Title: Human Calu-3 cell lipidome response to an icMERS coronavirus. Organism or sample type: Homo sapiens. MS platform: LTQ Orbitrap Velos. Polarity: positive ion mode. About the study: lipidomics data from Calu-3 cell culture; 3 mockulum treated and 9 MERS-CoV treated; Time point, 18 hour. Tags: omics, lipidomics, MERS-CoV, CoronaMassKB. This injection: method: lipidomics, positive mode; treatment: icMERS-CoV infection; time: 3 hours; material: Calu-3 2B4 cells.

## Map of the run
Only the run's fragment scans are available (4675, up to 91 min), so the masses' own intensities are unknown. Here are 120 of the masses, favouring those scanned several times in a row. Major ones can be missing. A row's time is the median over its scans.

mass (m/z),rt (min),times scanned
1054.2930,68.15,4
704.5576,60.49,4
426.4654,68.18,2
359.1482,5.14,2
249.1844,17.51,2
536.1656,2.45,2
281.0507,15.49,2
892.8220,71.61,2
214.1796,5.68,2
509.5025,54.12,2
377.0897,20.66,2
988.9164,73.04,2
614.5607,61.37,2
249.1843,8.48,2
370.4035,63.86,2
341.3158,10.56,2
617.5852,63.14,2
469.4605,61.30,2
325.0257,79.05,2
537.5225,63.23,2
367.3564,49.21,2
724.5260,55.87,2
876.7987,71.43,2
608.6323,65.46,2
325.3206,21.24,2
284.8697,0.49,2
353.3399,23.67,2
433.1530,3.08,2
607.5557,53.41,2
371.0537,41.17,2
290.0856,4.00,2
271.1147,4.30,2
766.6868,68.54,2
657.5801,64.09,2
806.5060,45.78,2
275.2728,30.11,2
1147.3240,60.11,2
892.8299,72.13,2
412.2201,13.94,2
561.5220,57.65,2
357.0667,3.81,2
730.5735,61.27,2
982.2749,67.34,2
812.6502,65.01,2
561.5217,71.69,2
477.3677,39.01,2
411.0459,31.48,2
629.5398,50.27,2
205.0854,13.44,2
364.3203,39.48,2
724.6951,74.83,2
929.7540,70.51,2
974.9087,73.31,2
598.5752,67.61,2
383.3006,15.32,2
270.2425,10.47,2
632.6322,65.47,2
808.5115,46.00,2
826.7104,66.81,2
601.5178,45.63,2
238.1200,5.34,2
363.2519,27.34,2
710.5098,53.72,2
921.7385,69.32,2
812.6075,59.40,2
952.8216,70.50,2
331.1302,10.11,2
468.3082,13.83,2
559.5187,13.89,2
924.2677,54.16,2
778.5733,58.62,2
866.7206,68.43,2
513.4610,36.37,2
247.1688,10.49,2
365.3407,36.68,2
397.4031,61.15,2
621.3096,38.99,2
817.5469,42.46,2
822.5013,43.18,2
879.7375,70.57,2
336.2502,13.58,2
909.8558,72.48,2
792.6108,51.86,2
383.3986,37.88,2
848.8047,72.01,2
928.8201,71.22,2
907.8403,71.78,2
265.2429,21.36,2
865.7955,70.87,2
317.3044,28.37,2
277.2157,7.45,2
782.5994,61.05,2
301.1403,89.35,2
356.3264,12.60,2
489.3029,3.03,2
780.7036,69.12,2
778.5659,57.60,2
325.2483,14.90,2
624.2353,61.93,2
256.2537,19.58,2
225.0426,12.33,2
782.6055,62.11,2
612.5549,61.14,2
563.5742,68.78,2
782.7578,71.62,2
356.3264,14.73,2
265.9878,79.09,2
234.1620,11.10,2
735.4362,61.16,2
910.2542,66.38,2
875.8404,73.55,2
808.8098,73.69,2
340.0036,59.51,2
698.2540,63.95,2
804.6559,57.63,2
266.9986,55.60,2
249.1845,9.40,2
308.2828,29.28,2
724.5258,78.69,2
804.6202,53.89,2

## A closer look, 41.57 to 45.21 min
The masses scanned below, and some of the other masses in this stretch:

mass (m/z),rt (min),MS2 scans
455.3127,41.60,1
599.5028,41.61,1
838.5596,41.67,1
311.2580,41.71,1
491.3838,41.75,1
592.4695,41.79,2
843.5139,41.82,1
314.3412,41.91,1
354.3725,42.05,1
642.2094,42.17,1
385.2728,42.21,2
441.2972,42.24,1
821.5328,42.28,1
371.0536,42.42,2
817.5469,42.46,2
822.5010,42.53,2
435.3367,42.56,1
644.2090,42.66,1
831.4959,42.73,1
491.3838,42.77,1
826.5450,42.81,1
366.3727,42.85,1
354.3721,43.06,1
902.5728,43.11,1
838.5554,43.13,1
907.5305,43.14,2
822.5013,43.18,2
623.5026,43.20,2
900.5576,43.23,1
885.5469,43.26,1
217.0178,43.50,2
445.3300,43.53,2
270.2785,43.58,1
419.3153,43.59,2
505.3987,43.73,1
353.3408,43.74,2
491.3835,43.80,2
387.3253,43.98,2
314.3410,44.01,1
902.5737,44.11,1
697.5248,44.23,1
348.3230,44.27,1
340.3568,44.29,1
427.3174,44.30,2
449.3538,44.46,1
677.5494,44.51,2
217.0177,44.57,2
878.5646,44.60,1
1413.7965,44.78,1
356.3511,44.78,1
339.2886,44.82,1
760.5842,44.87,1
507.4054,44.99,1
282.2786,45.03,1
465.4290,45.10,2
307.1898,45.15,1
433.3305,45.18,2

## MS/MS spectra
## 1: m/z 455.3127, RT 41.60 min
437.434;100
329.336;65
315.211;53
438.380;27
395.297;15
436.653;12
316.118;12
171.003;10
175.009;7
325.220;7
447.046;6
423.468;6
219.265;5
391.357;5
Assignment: Tentative composition C27H44NaO4+. A better scan would help confirm this.

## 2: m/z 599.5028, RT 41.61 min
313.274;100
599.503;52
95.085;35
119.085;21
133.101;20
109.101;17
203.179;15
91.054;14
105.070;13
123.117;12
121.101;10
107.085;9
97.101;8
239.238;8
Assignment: Tentative composition C39H67O4+.
Assigned peaks:
  m/z 91.054 C7H7+
  m/z 95.085 C7H11+
  m/z 97.101 C7H13+
  m/z 105.070 C8H9+
  m/z 107.085 C8H11+
  m/z 109.101 C8H13+
  m/z 119.085 C9H11+
  m/z 121.101 C9H13+
  m/z 123.117 C9H15+
  m/z 133.101 C10H13+
  m/z 203.179 C15H23+
  m/z 239.238 C16H31O+
  m/z 313.274 C19H37O3+
  m/z 599.503 precursor

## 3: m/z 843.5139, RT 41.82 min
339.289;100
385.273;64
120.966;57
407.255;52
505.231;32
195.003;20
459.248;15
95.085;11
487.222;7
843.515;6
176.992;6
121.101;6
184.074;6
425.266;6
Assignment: Tentative composition C46H77NaO10P+.
Assigned peaks:
  m/z 95.085 C7H11+
  m/z 121.101 C9H13+
  m/z 176.992 C3H7NaO5P+
  m/z 195.003 C3H9NaO6P+
  m/z 339.289 C21H39O3+
  m/z 385.273 C25H37O3+
  m/z 459.248 C21H41NaO7P+
  m/z 487.222 C25H37NaO6P+
  m/z 505.231 C25H39NaO7P+
  m/z 843.515 precursor

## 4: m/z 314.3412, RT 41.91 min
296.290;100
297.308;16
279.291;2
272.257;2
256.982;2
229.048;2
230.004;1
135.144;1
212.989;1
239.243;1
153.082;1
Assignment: Tentative composition C20H44NO+. A better scan would help confirm this. Some main peaks are unassigned, so the spectrum may be mixed.

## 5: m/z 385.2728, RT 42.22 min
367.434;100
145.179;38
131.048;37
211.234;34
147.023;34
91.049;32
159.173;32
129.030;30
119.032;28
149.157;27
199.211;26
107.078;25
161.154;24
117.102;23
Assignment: Tentative composition C25H37O3+. Some main peaks are unassigned, so the spectrum may be mixed.

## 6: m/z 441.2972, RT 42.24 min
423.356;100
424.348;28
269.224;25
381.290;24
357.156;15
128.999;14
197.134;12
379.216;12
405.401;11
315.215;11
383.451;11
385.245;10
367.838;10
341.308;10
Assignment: Tentative composition C26H42NaO4+. A better scan would help confirm this. Some main peaks are unassigned, so the spectrum may be mixed.

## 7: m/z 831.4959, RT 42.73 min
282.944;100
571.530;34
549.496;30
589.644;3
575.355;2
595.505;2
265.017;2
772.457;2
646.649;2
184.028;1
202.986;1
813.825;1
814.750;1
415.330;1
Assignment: Tentative composition C41H77NaO13P+. A better scan would help confirm this.

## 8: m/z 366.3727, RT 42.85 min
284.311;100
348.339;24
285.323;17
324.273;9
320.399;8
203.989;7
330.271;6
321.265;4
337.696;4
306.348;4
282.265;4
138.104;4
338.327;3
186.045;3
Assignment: Tentative composition C24H48NO+. A better scan would help confirm this. Some main peaks are unassigned, so the spectrum may be mixed.

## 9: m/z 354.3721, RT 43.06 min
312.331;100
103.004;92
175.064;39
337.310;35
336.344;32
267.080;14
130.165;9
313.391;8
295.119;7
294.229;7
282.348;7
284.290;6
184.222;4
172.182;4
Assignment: Tentative composition C23H48NO+. A better scan would help confirm this. Some main peaks are unassigned, so the spectrum may be mixed.

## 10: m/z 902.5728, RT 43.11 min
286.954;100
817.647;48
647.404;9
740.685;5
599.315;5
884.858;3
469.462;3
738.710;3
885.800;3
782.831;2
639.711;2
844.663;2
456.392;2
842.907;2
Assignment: Composition C47H85NO13P+; not identified further. Another ion of the same compound would help confirm this. Some main peaks are unassigned, so the spectrum may be mixed.

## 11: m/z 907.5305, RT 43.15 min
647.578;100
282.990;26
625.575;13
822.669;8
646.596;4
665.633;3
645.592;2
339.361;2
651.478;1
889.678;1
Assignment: Likely formula C47H81O13P ([M+Na]+, ion C47H81NaO13P+). A better scan would help confirm this.
Assigned peaks:
  m/z 625.575 C39H77O5+
  m/z 647.578 C45H75O2+

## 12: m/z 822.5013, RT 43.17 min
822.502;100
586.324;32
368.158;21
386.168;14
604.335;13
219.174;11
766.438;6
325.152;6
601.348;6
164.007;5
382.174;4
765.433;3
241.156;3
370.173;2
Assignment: Likely formula C48H69N3O7 ([M+Na]+, ion C48H69N3NaO7+).
Assigned peaks:
  m/z 164.007 C4H3N3NaO3+
  m/z 219.174 C15H23O+
  m/z 241.156 C15H22NaO+
  m/z 325.152 C17H22N2NaO3+
  m/z 368.158 C18H23N3NaO4+
  m/z 370.173 C18H25N3NaO4+
  m/z 382.174 C19H25N3NaO4+
  m/z 386.168 C18H25N3NaO5+
  m/z 586.324 C33H45N3NaO5+
  m/z 766.438 C44H61N3NaO7+ (loss of C4H8)
  m/z 822.502 precursor
Candidates for C48H69N3O7 [M+Na]+, with the chance of each:
  CC(C)(C)c1cc(Cn2c(=O)n(Cc3cc(C(C)(C)C)c(O)c(C(C)(C)C)c3)c(=O)n(Cc3cc(C(C)(C)C)c(O)c(C(C)(C)CO)c3)c2=O)cc(C(C)(C)C)c1O (in silico), p=0.07
  CC(C)(C)c1cc(Cn2c(=O)n(Cc3cc(C(C)(C)C)c(O)c(C(C)(C)C)c3)c(=O)n(C(O)c3cc(C(C)(C)C)c(O)c(C(C)(C)C)c3)c2=O)cc(C(C)(C)C)c1O (in silico), p=0.04
  CC(C)(C)c1cc(Cn2c(=O)n(Cc3cc(C(C)(C)C)c(O)c(C(C)(C)C)c3)c(=O)n(Cc3cc(C(C)(C)C)c(O)c(C(C)(C)C)c3O)c2=O)cc(C(C)(C)C)c1O (in silico), p=0.04
  other, p=0.85

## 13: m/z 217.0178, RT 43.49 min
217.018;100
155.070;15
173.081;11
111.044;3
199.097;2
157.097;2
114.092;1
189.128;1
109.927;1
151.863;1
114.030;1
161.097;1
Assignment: Low-mass fragments fit 111.044 C6H7O2+.

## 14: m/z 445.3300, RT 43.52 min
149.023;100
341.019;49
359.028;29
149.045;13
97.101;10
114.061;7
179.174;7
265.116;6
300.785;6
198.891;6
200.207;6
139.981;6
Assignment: Reads as siloxane background ion.

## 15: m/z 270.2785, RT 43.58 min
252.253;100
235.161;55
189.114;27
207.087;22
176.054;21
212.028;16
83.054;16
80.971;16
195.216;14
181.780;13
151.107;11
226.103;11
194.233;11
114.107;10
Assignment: Tentative composition C17H36NO+. A better scan would help confirm this. Some main peaks are unassigned, so the spectrum may be mixed.

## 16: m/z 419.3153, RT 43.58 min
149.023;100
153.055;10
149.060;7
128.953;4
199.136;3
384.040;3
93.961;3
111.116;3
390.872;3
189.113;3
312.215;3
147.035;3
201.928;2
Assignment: Likely formula C26H42O4 ([M+H]+, ion C26H43O4+). Likely class: Benzene and substituted derivatives.
Assigned peaks:
  m/z 149.023 C8H5O3+
  m/z 149.060 C9H9O2+
  m/z 153.055 C8H9O3+
Candidates for C26H42O4 [M+H]+, with the chance of each:
  Diisononyl phthalate, CC(C)CCCCCCOC(=O)c1ccccc1C(=O)OCCCCCCC(C)C, p=0.09
  Octyl decyl phthalate, CCCCCCCCCCOC(=O)c1ccccc1C(=O)OCCCCCCCC, p=0.06
  1-O-dodecyl 2-O-(4-methylpentyl) benzene-1,2-dicarboxylate, CCCCCCCCCCCCOC(=O)c1ccccc1C(=O)OCCCC(C)C, p=0.04
  Dinonyl phthalate, CCCCCCCCCOC(=O)c1ccccc1C(=O)OCCCCCCCCC, p=0.04
  2-O-butan-2-yl 1-O-tetradecyl benzene-1,2-dicarboxylate, CCCCCCCCCCCCCCOC(=O)c1ccccc1C(=O)OC(C)CC, p=0.03
  other, p=0.74

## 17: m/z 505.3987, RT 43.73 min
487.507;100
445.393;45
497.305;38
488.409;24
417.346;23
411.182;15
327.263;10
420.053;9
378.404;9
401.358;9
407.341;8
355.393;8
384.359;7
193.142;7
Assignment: Tentative composition C30H53N2O4+. A better scan would help confirm this.

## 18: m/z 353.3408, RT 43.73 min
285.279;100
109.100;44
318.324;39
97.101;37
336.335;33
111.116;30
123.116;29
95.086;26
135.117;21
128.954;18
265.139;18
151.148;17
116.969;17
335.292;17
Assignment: Likely formula C23H44O2 ([M+H]+, ion C23H45O2+).
Assigned peaks:
  m/z 95.086 C7H11+
  m/z 97.101 C7H13+
  m/z 109.100 C8H13+
  m/z 111.116 C8H15+
  m/z 123.116 C9H15+
  m/z 135.117 C10H15+
  m/z 151.148 C11H19+
  m/z 285.279 C18H37O2+ (loss of C5H8)

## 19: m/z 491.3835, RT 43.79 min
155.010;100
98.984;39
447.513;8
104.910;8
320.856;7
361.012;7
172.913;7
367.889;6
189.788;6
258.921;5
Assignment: Tentative composition C29H51N2O4+. A better scan would help confirm this.

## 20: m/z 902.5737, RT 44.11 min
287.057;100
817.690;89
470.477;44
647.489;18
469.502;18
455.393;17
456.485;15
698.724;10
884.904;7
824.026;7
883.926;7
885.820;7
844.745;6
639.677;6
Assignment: Tentative composition C47H85NO13P+. Another ion of the same compound would help confirm this.

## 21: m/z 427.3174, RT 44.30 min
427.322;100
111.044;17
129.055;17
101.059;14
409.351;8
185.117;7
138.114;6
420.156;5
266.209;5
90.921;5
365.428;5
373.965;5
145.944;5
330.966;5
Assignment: Low-mass fragments fit 129.055 C6H9O3+, 111.044 C6H7O2+.

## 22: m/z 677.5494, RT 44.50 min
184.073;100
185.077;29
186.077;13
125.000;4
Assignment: Reads as inorganic or metal-containing ion. A better scan would help confirm this.

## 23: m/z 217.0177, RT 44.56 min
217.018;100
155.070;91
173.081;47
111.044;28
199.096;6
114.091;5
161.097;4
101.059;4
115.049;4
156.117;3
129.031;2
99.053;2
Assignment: Low-mass fragments fit 111.044 C6H7O2+.

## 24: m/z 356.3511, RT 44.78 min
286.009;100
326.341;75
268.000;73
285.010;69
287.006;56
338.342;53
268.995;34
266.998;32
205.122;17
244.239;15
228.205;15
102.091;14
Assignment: Composition C22H46NO2+; not identified further. A better scan would help confirm this.

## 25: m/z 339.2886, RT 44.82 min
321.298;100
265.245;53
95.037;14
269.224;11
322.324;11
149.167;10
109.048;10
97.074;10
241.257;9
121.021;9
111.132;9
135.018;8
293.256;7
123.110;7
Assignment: Composition C21H39O3+; not identified further. A better scan would help confirm this. Some main peaks are unassigned, so the spectrum may be mixed.

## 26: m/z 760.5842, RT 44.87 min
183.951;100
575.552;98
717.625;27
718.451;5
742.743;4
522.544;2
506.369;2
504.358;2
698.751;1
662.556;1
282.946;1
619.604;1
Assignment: Composition C42H83NO8P+; not identified further. A better scan would help confirm this. Some main peaks are unassigned, so the spectrum may be mixed.

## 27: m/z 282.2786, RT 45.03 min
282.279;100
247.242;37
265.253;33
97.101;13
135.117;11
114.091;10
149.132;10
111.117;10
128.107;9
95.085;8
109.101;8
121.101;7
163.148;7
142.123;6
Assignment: A weak lead: FA 18:1 amide, C18H35NO, [M+H]+.
Assigned peaks:
  m/z 95.085 C7H11+
  m/z 97.101 C7H13+
  m/z 109.101 C8H13+
  m/z 111.117 C8H15+
  m/z 114.091 C6H12NO+
  m/z 121.101 C9H13+
  m/z 128.107 C7H14NO+
  m/z 135.117 C10H15+
  m/z 142.123 C8H16NO+
  m/z 149.132 C11H17+
  m/z 247.242 C18H31+ (loss of H2O + NH3)
  m/z 265.253 C18H33O+ (loss of NH3)
  m/z 282.279 precursor

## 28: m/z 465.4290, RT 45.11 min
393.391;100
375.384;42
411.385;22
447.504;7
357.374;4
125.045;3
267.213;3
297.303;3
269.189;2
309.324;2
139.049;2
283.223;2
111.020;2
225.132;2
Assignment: Tentative composition C30H57O3+. Another ion of the same compound would help confirm this. Some main peaks are unassigned, so the spectrum may be mixed.

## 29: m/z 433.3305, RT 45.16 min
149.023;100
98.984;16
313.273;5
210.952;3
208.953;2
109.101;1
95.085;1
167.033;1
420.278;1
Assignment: Tentative composition C27H45O4+.
Assigned peaks:
  m/z 149.023 C8H5O3+
  m/z 313.273 C19H37O3+
Candidates for C27H44O4 [M+H]+, with the chance of each:
  2-O-decyl 1-O-nonyl benzene-1,2-dicarboxylate, CCCCCCCCCCOC(=O)c1ccccc1C(=O)OCCCCCCCCC, p=0.16
  other, p=0.84

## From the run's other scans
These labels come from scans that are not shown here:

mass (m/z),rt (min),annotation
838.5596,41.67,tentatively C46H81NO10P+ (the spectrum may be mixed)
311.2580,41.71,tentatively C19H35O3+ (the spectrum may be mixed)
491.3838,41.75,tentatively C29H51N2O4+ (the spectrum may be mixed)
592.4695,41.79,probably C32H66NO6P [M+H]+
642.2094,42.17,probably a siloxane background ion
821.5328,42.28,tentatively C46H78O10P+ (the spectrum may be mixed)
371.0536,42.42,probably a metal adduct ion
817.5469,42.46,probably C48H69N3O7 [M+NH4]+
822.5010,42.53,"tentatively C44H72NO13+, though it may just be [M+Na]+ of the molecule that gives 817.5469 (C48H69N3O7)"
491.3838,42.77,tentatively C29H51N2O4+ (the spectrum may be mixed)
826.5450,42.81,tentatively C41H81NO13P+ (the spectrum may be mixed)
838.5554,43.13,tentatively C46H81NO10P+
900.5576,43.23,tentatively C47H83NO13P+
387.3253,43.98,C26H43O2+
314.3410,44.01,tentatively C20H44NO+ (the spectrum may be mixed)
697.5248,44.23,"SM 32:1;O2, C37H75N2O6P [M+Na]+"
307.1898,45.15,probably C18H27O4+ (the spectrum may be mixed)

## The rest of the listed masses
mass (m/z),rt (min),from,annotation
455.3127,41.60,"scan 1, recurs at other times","tentatively C27H44NaO4+ (perhaps background, or a peak's tail)"
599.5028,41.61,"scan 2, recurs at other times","tentatively C39H67O4+ (perhaps background, or a peak's tail)"
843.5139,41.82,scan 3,tentatively C46H77NaO10P+
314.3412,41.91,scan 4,tentatively C20H44NO+ (the spectrum may be mixed)
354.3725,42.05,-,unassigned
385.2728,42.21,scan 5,tentatively C25H37O3+ (the spectrum may be mixed)
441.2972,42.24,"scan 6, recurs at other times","tentatively C26H42NaO4+ (the spectrum may be mixed) (perhaps background, or a peak's tail)"
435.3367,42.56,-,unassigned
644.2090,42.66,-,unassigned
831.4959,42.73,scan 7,tentatively C41H77NaO13P+
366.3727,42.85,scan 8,tentatively C24H48NO+ (the spectrum may be mixed)
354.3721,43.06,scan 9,tentatively C23H48NO+ (the spectrum may be mixed)
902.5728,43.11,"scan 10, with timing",probably [M+NH4]+ of the molecule that gives 907.5305 (C47H81O13P)
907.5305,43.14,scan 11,probably C47H81O13P [M+Na]+
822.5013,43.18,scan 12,probably C48H69N3O7 [M+Na]+
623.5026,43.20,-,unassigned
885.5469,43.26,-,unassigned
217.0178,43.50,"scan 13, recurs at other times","unassigned (perhaps background, or a peak's tail)"
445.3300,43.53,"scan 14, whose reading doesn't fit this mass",unassigned
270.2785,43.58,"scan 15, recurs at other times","tentatively C17H36NO+ (the spectrum may be mixed) (perhaps background, or a peak's tail)"
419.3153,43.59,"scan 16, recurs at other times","probably C26H42O4 [M+H]+ (perhaps background, or a peak's tail)"
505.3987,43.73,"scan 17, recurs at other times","tentatively C30H53N2O4+ (perhaps background, or a peak's tail)"
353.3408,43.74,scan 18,probably C23H44O2 [M+H]+
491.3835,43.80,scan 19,tentatively C29H51N2O4+
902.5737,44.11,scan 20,tentatively C47H85NO13P+
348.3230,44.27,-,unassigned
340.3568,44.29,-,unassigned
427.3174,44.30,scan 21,unassigned
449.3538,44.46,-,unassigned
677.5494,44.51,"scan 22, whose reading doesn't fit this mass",unassigned
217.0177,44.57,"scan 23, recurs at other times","unassigned (perhaps background, or a peak's tail)"
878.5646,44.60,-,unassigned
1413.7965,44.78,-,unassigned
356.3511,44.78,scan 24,probably C22H46NO2+
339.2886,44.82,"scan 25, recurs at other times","probably C21H39O3+ (the spectrum may be mixed) (perhaps background, or a peak's tail)"
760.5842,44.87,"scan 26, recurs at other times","probably C42H83NO8P+ (the spectrum may be mixed) (perhaps background, or a peak's tail)"
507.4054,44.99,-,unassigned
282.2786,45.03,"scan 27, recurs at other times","tentatively FA 18:1 amide, C18H35NO [M+H]+, usually a lab contaminant (perhaps background, or a peak's tail)"
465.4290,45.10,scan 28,tentatively C30H57O3+ (the spectrum may be mixed)
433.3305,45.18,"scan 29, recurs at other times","tentatively C27H45O4+ (perhaps background, or a peak's tail)"

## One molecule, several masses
- At 43.14 min, 2 masses probably come from one molecule, C47H81O13P: 907.5305 [M+Na]+ and 902.5728 [M+NH4]+.